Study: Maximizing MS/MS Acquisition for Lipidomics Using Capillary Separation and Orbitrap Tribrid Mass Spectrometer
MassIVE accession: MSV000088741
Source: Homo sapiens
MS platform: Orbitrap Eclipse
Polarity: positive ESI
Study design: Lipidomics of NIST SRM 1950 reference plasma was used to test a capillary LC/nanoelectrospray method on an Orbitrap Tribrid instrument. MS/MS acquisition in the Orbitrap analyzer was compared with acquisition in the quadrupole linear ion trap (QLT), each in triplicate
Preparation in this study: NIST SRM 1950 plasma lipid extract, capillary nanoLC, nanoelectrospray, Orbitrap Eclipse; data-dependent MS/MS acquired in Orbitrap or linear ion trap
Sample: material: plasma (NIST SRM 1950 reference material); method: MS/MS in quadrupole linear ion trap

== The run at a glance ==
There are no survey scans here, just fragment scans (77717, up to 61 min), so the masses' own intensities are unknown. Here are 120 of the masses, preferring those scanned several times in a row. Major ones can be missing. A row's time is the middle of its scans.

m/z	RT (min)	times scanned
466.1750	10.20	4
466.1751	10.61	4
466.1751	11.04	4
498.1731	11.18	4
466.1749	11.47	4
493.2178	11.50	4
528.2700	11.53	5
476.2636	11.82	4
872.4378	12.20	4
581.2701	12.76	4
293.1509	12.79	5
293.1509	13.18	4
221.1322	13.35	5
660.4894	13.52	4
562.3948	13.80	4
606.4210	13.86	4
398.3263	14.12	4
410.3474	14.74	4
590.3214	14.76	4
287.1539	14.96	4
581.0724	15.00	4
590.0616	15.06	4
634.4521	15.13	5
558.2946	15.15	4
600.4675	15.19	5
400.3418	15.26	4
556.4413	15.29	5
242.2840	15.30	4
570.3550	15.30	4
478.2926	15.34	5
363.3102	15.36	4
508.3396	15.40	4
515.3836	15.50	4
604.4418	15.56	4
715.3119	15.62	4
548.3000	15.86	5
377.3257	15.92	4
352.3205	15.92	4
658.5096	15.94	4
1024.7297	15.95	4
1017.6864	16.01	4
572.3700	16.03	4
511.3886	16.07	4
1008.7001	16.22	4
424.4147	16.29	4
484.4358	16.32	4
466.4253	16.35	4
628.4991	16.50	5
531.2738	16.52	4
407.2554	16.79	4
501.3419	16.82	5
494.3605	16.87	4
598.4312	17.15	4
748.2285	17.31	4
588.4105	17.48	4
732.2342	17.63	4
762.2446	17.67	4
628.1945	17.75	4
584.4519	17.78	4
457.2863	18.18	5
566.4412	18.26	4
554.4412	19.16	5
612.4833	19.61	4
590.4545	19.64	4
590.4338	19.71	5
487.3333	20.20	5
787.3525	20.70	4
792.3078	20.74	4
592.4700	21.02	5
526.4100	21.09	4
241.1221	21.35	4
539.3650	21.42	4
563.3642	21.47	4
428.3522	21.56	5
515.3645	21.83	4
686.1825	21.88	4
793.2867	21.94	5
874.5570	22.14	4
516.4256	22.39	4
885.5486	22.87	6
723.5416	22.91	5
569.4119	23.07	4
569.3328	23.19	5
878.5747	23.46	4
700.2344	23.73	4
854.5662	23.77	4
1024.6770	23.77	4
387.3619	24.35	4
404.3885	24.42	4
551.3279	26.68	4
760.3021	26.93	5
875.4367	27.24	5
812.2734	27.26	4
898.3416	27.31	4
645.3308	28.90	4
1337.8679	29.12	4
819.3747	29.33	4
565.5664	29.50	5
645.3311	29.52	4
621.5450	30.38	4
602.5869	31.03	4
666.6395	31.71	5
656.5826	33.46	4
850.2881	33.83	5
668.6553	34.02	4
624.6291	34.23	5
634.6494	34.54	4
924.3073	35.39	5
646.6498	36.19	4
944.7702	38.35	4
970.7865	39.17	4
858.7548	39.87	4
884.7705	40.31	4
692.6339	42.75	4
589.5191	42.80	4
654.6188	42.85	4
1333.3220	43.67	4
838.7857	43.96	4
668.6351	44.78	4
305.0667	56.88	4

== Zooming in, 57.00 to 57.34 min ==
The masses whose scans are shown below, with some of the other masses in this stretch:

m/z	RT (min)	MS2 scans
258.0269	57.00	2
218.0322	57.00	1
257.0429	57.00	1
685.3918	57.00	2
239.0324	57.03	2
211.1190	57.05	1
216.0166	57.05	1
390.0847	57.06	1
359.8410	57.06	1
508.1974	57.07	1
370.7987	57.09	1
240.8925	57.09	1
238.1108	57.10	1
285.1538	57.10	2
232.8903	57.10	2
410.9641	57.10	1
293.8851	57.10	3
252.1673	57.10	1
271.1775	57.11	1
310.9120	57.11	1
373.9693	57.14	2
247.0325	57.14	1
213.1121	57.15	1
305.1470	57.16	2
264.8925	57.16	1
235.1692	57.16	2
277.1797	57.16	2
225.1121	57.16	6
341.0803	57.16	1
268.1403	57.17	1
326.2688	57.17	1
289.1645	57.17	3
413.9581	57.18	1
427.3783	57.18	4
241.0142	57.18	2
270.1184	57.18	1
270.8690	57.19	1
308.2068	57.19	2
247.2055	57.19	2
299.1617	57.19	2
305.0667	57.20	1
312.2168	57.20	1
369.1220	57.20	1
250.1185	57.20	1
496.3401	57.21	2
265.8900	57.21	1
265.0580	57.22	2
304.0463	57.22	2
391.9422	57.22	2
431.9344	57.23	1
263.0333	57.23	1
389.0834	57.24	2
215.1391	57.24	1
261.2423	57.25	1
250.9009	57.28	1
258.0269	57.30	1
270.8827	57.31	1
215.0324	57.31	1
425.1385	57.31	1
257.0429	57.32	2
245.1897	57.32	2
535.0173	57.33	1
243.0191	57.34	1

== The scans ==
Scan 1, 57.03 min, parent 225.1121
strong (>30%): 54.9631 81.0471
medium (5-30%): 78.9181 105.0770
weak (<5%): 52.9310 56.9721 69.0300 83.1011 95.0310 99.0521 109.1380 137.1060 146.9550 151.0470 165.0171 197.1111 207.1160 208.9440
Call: Ion formula C12H17O4+; adduct and structure open. This scan alone may not settle the call.

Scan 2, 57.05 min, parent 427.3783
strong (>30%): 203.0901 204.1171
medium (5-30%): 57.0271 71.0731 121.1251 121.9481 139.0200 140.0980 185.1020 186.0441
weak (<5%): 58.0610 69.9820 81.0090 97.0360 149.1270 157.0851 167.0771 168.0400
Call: Ion formula C26H51O4+; adduct and structure open. This scan alone may not settle the call. Much of the strong signal is not assigned to this ion.

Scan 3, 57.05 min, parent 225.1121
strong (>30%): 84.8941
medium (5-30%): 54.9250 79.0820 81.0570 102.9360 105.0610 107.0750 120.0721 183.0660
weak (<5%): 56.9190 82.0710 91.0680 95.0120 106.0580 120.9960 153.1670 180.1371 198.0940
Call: Ion formula C12H17O4+; adduct and structure open. This scan alone may not settle the call. Much of the strong signal is not assigned to this ion.

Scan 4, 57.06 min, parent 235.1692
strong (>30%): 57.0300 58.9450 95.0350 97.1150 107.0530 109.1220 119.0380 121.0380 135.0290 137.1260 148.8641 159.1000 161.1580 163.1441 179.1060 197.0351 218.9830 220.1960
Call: Tentative composition C15H23O2+. Much of the strong signal is not assigned to this ion.

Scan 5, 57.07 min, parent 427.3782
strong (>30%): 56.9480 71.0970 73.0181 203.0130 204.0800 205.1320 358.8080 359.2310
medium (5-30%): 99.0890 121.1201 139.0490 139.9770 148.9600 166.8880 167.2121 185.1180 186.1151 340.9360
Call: Ion formula C26H51O4+; adduct and structure open. This scan alone may not settle the call. Much of the strong signal is not assigned to this ion.

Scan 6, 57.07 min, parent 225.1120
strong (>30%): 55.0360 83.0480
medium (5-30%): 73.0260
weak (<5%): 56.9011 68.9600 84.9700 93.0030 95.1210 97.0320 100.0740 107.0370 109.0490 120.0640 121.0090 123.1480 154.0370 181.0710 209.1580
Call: Ion formula C12H17O4+; adduct and structure open. This scan alone may not settle the call. Much of the strong signal is not assigned to this ion.

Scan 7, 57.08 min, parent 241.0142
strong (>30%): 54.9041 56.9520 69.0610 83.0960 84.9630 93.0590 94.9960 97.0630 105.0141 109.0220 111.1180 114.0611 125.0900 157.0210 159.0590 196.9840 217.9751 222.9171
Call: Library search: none. Formula: undetermined.

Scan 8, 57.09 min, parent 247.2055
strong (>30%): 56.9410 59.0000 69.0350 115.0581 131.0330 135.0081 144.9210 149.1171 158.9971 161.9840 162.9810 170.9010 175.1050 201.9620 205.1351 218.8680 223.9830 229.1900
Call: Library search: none. Formula: undetermined.

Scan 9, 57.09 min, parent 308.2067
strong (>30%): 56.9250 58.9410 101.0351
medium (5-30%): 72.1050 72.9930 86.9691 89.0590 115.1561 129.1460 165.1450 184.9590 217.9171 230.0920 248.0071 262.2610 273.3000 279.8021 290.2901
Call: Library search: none. Formula: undetermined.

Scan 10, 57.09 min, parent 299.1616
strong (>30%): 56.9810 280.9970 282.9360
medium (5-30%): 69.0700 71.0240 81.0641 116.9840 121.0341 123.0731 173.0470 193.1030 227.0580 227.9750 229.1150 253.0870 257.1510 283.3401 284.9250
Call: Tentative composition C17H24NaO3+. This ion alone may not settle the call.

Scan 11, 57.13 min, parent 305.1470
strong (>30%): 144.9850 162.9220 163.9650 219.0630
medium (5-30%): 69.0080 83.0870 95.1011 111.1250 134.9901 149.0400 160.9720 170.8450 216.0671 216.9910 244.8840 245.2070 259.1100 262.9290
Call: Tentative composition C14H22N2NaO4+. This ion alone may not settle the call. Much of the strong signal is not assigned to this ion.

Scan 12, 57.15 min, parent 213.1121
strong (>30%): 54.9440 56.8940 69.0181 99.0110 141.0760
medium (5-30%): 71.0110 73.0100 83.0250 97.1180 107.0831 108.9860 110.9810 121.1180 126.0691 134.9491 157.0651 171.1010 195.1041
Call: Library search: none. Formula: undetermined. Mass differences fit C2H2O to 171.1010.

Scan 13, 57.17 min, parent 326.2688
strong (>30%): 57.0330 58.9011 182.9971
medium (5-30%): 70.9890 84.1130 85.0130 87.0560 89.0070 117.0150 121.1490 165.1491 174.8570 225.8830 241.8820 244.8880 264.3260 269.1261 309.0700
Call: Tentative composition C19H36NO3+. Much of the strong signal is not assigned to this ion.

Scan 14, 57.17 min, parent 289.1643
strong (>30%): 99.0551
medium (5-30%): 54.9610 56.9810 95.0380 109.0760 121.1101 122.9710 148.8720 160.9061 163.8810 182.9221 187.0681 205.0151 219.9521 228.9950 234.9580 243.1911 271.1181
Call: Tentative composition C14H25O6+. This ion alone may not settle the call. Much of the strong signal is not assigned to this ion.

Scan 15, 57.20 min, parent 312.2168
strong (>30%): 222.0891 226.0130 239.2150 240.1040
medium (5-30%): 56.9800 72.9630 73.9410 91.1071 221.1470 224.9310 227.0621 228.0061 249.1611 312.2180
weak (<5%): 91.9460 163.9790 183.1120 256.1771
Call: Tentative composition C17H30NO4+. This ion alone may not settle the call. Much of the strong signal is not assigned to this ion.

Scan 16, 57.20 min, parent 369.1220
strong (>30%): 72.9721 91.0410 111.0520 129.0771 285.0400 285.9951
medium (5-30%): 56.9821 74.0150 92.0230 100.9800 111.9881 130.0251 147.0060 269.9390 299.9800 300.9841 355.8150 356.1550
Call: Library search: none. Formula: undetermined.

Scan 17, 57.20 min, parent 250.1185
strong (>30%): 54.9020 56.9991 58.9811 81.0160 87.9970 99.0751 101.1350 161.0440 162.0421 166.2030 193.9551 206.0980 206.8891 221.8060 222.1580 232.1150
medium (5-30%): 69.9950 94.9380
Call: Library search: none. Formula: undetermined.

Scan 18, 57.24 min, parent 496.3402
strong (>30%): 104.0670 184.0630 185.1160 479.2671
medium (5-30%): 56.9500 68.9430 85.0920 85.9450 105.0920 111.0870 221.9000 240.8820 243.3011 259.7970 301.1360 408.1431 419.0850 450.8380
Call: Tentative composition C24H51NO7P+. Much of the strong signal is not assigned to this ion.

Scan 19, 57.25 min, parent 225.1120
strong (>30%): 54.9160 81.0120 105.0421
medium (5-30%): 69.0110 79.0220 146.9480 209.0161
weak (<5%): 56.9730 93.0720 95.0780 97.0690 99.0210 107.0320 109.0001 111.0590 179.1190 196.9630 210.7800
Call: Ion formula C12H17O4+; adduct and structure open. This scan alone may not settle the call.

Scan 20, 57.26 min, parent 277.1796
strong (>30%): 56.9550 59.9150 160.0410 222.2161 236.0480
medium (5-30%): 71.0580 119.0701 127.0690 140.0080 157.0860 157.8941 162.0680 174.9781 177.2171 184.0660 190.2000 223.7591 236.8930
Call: Tentative composition C17H25O3+. Much of the strong signal is not assigned to this ion.

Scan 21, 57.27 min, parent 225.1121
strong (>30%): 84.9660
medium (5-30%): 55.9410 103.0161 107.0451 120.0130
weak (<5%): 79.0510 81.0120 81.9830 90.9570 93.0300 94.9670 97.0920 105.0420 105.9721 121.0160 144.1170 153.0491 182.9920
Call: Ion formula C12H17O4+; adduct and structure open. This scan alone may not settle the call. Much of the strong signal is not assigned to this ion.

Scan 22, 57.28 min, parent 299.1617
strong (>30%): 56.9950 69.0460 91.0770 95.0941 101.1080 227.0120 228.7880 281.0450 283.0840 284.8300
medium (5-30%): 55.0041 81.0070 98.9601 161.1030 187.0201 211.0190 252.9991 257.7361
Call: Tentative composition C17H24NaO3+. This ion alone may not settle the call.

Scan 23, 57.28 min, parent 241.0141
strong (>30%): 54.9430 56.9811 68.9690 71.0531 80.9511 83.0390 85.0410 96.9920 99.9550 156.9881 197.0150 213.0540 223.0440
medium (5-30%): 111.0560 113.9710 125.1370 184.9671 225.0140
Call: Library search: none. Formula: undetermined.

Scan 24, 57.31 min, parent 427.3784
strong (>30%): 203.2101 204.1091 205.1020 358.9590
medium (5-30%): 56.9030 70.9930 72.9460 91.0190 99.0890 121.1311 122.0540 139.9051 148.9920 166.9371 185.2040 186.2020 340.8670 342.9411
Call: Ion formula C26H51O4+; adduct and structure open. This scan alone may not settle the call. Much of the strong signal is not assigned to this ion.

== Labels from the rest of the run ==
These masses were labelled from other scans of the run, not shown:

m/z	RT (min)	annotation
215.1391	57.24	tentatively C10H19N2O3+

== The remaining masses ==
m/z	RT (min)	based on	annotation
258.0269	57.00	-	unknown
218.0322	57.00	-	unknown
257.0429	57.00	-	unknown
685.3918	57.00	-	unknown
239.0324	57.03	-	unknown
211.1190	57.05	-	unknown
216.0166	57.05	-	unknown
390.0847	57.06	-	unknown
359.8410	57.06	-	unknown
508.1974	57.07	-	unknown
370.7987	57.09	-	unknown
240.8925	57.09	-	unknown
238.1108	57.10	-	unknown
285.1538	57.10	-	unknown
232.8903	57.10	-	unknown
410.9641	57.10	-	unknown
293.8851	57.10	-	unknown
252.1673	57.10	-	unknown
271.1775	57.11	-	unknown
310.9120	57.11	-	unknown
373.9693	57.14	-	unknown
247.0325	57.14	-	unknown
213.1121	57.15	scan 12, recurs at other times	unknown (perhaps background, or a peak's tail)
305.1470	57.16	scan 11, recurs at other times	tentatively C14H22N2NaO4+ (the spectrum may be mixed) (perhaps background, or a peak's tail)
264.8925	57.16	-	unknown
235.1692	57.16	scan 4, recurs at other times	tentatively C15H23O2+ (the spectrum may be mixed) (perhaps background, or a peak's tail)
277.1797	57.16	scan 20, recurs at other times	tentatively C17H25O3+ (the spectrum may be mixed) (perhaps background, or a peak's tail)
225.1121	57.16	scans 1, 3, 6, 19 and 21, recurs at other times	probably C12H17O4+ (perhaps background, or a peak's tail)
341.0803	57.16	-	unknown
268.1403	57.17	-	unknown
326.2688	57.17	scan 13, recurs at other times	tentatively C19H36NO3+ (the spectrum may be mixed) (perhaps background, or a peak's tail)
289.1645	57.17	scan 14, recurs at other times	tentatively C14H25O6+ (the spectrum may be mixed) (perhaps background, or a peak's tail)
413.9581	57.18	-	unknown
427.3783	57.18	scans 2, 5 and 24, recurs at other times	probably C26H51O4+ (the spectrum may be mixed) (perhaps background, or a peak's tail)
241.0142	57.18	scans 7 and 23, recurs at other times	unknown (perhaps background, or a peak's tail)
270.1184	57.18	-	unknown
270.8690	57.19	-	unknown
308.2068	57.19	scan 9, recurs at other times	unknown (perhaps background, or a peak's tail)
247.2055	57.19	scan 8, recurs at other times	unknown (perhaps background, or a peak's tail)
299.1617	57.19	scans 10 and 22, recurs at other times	tentatively C17H24NaO3+ (perhaps background, or a peak's tail)
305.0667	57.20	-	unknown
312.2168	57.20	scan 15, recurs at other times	tentatively C17H30NO4+ (the spectrum may be mixed) (perhaps background, or a peak's tail)
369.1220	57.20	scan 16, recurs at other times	unknown (perhaps background, or a peak's tail)
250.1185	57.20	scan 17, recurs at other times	unknown (perhaps background, or a peak's tail)
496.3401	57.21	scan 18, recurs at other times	tentatively C24H51NO7P+ (the spectrum may be mixed) (perhaps background, or a peak's tail)
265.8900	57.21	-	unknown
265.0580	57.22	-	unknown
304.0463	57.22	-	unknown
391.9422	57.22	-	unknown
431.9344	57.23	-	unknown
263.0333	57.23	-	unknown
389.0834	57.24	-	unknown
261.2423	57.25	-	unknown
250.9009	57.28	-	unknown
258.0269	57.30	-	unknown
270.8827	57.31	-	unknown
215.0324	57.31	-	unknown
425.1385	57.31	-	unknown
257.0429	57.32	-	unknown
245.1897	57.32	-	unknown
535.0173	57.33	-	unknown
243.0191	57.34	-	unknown